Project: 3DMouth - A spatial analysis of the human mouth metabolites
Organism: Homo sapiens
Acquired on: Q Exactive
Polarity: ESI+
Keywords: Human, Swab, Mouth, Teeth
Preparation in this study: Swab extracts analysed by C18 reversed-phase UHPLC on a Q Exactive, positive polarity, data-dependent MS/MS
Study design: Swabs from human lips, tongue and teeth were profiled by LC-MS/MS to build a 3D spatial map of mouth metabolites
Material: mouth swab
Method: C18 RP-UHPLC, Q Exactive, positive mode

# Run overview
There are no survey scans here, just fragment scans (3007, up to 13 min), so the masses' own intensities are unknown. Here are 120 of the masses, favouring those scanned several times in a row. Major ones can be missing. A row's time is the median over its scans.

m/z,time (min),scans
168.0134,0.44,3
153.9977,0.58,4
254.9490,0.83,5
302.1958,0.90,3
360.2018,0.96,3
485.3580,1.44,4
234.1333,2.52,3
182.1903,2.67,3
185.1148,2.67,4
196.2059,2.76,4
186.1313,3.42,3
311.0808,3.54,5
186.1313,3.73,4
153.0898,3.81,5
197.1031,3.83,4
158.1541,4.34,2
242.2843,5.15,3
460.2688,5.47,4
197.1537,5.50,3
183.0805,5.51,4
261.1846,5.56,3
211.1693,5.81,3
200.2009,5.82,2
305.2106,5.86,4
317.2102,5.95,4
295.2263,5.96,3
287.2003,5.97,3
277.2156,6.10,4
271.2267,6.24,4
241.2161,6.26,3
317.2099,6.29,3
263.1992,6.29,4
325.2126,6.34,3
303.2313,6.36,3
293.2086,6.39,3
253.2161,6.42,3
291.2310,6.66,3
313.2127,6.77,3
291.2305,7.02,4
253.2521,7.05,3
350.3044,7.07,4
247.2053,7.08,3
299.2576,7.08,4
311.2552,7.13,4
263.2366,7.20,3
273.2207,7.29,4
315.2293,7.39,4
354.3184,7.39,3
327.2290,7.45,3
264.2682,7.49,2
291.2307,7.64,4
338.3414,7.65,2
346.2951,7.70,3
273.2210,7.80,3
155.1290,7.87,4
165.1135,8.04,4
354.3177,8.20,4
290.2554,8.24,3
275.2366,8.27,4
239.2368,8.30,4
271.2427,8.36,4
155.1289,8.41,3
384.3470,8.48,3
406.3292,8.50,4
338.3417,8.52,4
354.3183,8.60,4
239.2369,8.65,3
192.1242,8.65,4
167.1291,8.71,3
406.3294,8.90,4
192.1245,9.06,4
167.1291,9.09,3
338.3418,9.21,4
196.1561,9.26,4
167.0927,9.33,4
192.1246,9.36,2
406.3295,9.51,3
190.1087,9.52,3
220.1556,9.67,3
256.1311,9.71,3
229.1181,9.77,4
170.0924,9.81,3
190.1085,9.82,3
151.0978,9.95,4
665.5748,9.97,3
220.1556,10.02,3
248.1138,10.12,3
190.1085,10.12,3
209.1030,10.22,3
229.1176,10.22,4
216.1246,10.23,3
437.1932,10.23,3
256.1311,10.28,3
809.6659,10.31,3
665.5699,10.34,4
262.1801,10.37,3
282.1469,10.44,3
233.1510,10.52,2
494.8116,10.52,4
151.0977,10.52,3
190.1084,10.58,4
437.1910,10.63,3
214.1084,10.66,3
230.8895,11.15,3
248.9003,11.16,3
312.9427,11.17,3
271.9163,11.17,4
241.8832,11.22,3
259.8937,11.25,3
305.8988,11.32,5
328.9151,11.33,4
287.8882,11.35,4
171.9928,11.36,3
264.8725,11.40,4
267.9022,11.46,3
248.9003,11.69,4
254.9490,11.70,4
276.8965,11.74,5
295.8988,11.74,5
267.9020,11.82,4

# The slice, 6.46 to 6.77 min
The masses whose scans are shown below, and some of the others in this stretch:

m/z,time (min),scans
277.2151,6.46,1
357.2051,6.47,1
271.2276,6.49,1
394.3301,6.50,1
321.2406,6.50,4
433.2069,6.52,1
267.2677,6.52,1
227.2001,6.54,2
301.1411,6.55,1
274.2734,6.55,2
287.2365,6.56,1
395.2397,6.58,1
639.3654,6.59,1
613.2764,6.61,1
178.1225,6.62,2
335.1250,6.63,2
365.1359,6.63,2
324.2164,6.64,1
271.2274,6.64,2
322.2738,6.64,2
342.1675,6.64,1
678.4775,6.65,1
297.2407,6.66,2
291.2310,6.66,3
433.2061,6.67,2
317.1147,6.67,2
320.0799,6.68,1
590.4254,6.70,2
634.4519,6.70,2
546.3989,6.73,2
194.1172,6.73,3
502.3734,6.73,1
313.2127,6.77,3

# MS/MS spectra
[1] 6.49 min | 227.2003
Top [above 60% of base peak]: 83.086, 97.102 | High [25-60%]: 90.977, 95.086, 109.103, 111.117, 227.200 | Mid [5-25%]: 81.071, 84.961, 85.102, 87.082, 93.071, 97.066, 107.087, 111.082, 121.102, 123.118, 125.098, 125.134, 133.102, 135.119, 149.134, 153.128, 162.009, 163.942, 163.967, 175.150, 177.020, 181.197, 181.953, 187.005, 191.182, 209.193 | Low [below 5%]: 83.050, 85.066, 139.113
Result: Tentative composition C14H27O2+. A better scan would help confirm this.
Fragment ions: 227.200 precursor; 153.128 C10H17O+ (loss of C4H10O); 139.113 C9H15O+ (loss of C5H12O); 123.118 C9H15+ (loss of C5H12O2); 121.102 C9H13+; 111.117 C8H15+ (loss of C6H12O2); 97.102 C7H13+ (loss of C7H14O2); 97.066 C6H9O+ (loss of C8H18O); 95.086 C7H11+ (loss of C7H16O2); 93.071 C7H9+; 87.082 C5H11O+ (loss of C9H16O); 85.102 C6H13+ (loss of C8H14O2); 85.066 C5H9O+ (loss of C9H18O); 83.086 C6H11+ (loss of C8H16O2)

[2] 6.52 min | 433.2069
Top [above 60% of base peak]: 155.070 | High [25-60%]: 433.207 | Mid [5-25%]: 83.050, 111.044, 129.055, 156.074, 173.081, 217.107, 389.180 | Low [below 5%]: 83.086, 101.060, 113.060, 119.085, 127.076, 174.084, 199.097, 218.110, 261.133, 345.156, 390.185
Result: [M+H]+ of C20H32O10; best candidate, uncertain: 1,4,7,14,17,20-hexaoxacyclohexacosane-8,13,21,26-tetrone, O=C1CCCCC(=O)OCCOCCOC(=O)CCCCC(=O)OCCOCCO1. Class: Carboxylic acids and derivatives.
Fragment ions: 433.207 precursor; 389.180 C18H29O9+ (loss of C2H4O); 217.107 C10H17O5+; 173.081 C8H13O4+; 155.070 C8H11O3+; 129.055 C6H9O3+; 127.076 C7H11O2+; 111.044 C6H7O2+; 83.050 C5H7O+
Possible structures for C20H32O10 [M+H]+ (probability): 0.67 1,4,7,14,17,20-hexaoxacyclohexacosane-8,13,21,26-tetrone, O=C1CCCCC(=O)OCCOCCOC(=O)CCCCC(=O)OCCOCCO1; 0.33 other

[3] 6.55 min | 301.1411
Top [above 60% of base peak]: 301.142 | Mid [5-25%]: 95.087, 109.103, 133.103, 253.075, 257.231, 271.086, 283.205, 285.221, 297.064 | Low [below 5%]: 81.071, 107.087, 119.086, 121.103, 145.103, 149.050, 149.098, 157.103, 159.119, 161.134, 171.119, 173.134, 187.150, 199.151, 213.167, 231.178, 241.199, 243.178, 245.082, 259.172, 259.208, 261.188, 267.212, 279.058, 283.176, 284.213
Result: Tentative composition C16H22NaO4+. A better scan would help confirm this.

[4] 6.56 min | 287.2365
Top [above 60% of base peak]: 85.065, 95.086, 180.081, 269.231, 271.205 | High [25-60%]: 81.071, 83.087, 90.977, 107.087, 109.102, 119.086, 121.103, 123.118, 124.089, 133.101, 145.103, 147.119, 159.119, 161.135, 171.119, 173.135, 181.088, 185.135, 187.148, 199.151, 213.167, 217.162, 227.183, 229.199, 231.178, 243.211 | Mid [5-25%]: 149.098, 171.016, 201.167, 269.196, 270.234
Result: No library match. No confident formula. Fragments with one fitting formula: 133.101 C10H13+, 119.086 C9H11+, 109.102 C8H13+, 95.086 C7H11+, 85.065 C5H9O+.

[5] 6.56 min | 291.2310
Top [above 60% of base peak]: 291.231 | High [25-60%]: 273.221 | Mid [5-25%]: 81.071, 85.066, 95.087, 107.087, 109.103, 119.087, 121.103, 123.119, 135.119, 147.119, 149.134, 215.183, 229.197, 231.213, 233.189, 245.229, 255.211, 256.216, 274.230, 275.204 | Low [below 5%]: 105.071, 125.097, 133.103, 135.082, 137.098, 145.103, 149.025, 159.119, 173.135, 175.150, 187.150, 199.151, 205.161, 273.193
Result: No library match. No confident formula. Mass differences fit H2O to 273.221, 2 H2O to 255.211.

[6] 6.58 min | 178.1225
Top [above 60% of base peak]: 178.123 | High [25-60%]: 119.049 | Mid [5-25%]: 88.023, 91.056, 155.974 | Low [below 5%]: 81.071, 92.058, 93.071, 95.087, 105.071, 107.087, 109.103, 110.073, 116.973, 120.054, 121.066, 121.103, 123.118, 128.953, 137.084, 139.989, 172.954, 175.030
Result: Ion formula C11H16NO+; adduct and structure open. A better scan would help confirm this.
Fragment ions: 178.123 precursor; 119.049 C8H7O+ (loss of C3H9N)

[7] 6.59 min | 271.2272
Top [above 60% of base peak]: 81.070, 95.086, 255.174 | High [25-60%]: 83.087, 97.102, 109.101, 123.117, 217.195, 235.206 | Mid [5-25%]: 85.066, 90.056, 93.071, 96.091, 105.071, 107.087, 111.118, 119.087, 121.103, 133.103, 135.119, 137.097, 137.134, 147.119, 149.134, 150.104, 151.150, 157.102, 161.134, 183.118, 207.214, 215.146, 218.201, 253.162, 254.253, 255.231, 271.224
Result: Ion formula C16H31O3+; adduct and structure open. A better scan would help confirm this.

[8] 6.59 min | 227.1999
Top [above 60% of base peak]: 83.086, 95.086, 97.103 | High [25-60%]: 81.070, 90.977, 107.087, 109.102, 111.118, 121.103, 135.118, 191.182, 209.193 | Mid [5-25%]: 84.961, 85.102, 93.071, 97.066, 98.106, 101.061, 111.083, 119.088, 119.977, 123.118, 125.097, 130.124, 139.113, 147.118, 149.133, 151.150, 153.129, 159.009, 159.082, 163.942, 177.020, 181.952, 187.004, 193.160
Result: Tentative composition C14H27O2+. A better scan would help confirm this.

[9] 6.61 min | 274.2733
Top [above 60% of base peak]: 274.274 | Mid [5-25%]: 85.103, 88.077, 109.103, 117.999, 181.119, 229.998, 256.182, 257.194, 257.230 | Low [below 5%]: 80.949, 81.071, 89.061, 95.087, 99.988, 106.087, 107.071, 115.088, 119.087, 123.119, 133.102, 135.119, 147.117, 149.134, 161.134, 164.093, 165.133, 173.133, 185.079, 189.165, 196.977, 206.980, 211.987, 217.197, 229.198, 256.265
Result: Tentative composition C16H36NO2+.

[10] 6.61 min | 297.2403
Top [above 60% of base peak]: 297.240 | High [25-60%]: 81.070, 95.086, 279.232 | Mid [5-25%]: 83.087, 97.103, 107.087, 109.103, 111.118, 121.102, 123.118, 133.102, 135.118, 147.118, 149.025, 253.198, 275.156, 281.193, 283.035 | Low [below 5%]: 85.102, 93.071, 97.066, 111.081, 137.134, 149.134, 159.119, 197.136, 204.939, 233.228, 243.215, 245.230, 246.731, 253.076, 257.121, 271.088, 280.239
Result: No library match. No confident formula. Mass differences fit H2O to 279.232. Fragments with one fitting formula: 95.086 C7H11+, 85.102 C6H13+, 81.070 C6H9+.

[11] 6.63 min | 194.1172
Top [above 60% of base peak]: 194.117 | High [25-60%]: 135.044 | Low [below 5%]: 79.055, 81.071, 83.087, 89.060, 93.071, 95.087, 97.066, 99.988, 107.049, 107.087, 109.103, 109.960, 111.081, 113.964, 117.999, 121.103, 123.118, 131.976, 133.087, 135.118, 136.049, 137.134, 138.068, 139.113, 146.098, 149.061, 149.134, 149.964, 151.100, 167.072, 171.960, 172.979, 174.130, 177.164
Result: Ion formula C11H16NO2+; adduct and structure open. A better scan would help confirm this.
Fragment ions: 194.117 precursor; 135.044 C8H7O2+ (loss of C3H9N); 107.049 C7H7O+ (loss of C4H9NO); 81.071 C6H9+ (loss of C5H7NO2)

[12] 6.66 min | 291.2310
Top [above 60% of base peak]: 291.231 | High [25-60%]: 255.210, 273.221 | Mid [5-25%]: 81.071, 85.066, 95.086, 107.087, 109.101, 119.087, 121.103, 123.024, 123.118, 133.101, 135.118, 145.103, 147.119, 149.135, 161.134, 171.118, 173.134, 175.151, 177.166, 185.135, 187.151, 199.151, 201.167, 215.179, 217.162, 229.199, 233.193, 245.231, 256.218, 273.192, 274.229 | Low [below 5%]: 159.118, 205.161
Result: Ion formula C19H31O2+; adduct and structure open.

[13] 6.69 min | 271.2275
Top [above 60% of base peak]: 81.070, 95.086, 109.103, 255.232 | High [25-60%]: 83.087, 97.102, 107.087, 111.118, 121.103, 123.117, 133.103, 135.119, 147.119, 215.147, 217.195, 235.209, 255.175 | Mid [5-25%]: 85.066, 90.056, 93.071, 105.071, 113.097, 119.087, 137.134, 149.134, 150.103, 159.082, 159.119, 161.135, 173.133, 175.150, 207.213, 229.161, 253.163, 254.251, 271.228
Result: Tentative composition C16H31O3+. A better scan would help confirm this.

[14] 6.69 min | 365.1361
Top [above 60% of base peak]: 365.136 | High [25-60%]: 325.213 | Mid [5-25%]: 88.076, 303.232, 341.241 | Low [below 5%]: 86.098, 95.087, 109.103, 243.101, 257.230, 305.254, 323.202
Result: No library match. No confident formula. Fragments with one fitting formula: 95.087 C7H11+, 88.076 C4H10NO+.

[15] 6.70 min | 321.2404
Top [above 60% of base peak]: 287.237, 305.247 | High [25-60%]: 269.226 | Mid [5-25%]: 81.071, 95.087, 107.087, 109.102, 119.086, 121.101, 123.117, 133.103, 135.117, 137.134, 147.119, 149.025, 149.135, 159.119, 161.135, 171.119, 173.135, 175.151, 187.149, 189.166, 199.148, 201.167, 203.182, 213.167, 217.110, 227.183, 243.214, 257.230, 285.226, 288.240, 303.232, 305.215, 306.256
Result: Tentative composition C18H34NaO3+.

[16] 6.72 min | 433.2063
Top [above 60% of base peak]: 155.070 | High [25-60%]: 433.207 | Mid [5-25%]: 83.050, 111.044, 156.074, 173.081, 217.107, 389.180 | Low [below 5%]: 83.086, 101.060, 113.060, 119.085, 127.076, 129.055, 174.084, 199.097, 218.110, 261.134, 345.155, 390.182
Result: [M+H]+ of C20H32O10; best candidate, uncertain: 1,4,7,14,17,20-hexaoxacyclohexacosane-8,13,21,26-tetrone, O=C1CCCCC(=O)OCCOCCOC(=O)CCCCC(=O)OCCOCCO1. Class: Carboxylic acids and derivatives.
Fragment ions: 433.207 precursor; 389.180 C18H29O9+ (loss of C2H4O); 217.107 C10H17O5+; 173.081 C8H13O4+; 155.070 C8H11O3+; 129.055 C6H9O3+; 127.076 C7H11O2+; 111.044 C6H7O2+; 83.050 C5H7O+
Possible structures for C20H32O10 [M+H]+ (probability): 0.67 1,4,7,14,17,20-hexaoxacyclohexacosane-8,13,21,26-tetrone, O=C1CCCCC(=O)OCCOCCOC(=O)CCCCC(=O)OCCOCCO1; 0.33 other

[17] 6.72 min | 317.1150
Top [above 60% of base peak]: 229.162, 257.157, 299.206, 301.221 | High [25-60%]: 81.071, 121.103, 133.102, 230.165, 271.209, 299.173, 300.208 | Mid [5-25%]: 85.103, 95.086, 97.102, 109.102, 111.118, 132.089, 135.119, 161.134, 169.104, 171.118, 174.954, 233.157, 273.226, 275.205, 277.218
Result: Tentative composition C16H22KO4+. This ion alone may not settle the call.

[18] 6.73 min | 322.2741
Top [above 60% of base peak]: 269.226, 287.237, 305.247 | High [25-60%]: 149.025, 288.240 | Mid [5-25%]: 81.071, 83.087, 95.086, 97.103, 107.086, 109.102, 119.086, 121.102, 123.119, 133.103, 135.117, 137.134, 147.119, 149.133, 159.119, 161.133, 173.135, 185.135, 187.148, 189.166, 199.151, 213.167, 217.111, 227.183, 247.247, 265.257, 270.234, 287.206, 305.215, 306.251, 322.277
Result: Likely formula C20H32O2 ([M+NH4]+, ion C20H36NO2+).
Fragment ions: 322.277 precursor; 287.237 C20H31O+ (loss of H2O + NH3); 270.234 C20H30+•; 269.226 C20H29+ (loss of 2 H2O + NH3); 161.133 C12H17+ (loss of C8H19NO2); 149.133 C11H17+ (loss of C9H19NO2); 135.117 C10H15+ (loss of C10H21NO2); 121.102 C9H13+; 119.086 C9H11+; 109.102 C8H13+; 107.086 C8H11+; 95.086 C7H11+

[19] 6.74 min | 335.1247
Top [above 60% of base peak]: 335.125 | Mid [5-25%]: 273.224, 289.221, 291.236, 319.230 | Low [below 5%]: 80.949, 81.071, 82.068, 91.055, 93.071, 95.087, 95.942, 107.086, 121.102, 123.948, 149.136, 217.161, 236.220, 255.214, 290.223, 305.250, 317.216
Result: Tentative composition C19H20NaO4+. This ion alone may not settle the call.

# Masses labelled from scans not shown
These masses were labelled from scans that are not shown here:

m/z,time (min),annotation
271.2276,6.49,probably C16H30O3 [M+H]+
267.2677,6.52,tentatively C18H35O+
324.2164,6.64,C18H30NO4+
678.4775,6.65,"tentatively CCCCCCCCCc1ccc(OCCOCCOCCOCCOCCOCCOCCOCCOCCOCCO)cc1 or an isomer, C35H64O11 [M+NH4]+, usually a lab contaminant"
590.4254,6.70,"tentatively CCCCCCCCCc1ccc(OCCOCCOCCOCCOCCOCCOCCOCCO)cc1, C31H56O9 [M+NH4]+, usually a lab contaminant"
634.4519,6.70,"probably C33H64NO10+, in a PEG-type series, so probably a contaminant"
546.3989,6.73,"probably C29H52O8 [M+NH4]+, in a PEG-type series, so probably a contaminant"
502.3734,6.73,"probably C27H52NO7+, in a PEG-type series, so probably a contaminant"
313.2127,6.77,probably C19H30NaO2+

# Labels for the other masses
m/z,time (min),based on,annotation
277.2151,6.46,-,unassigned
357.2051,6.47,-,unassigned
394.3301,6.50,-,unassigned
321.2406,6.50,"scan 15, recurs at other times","tentatively C18H34NaO3+ (perhaps background, or a peak's tail)"
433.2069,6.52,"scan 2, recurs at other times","tentatively 1,4,7,14,17,20-hexaoxacyclohexacosane-8,13,21,26-tetrone, C20H32O10 [M+H]+, usually a lab contaminant (perhaps background, or a peak's tail)"
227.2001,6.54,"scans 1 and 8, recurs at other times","tentatively C14H27O2+ (perhaps background, or a peak's tail)"
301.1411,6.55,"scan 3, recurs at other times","tentatively C16H22NaO4+ (perhaps background, or a peak's tail)"
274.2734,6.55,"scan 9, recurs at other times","tentatively C16H36NO2+ (perhaps background, or a peak's tail)"
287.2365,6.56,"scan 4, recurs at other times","unassigned (perhaps background, or a peak's tail)"
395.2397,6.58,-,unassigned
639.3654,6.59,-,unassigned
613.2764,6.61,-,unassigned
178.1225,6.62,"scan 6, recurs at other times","probably C11H16NO+ (perhaps background, or a peak's tail)"
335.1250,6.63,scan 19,tentatively C19H20NaO4+
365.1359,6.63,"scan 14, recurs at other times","unassigned (perhaps background, or a peak's tail)"
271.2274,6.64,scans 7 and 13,probably C16H31O3+
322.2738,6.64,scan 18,probably C20H32O2 [M+NH4]+
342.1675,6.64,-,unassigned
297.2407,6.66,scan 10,unassigned
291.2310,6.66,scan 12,probably C19H31O2+
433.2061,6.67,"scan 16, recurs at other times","tentatively 1,4,7,14,17,20-hexaoxacyclohexacosane-8,13,21,26-tetrone, C20H32O10 [M+H]+, usually a lab contaminant (perhaps background, or a peak's tail)"
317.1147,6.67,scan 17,tentatively C16H22KO4+
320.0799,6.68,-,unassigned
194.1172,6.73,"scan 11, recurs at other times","probably C11H16NO2+ (perhaps background, or a peak's tail)"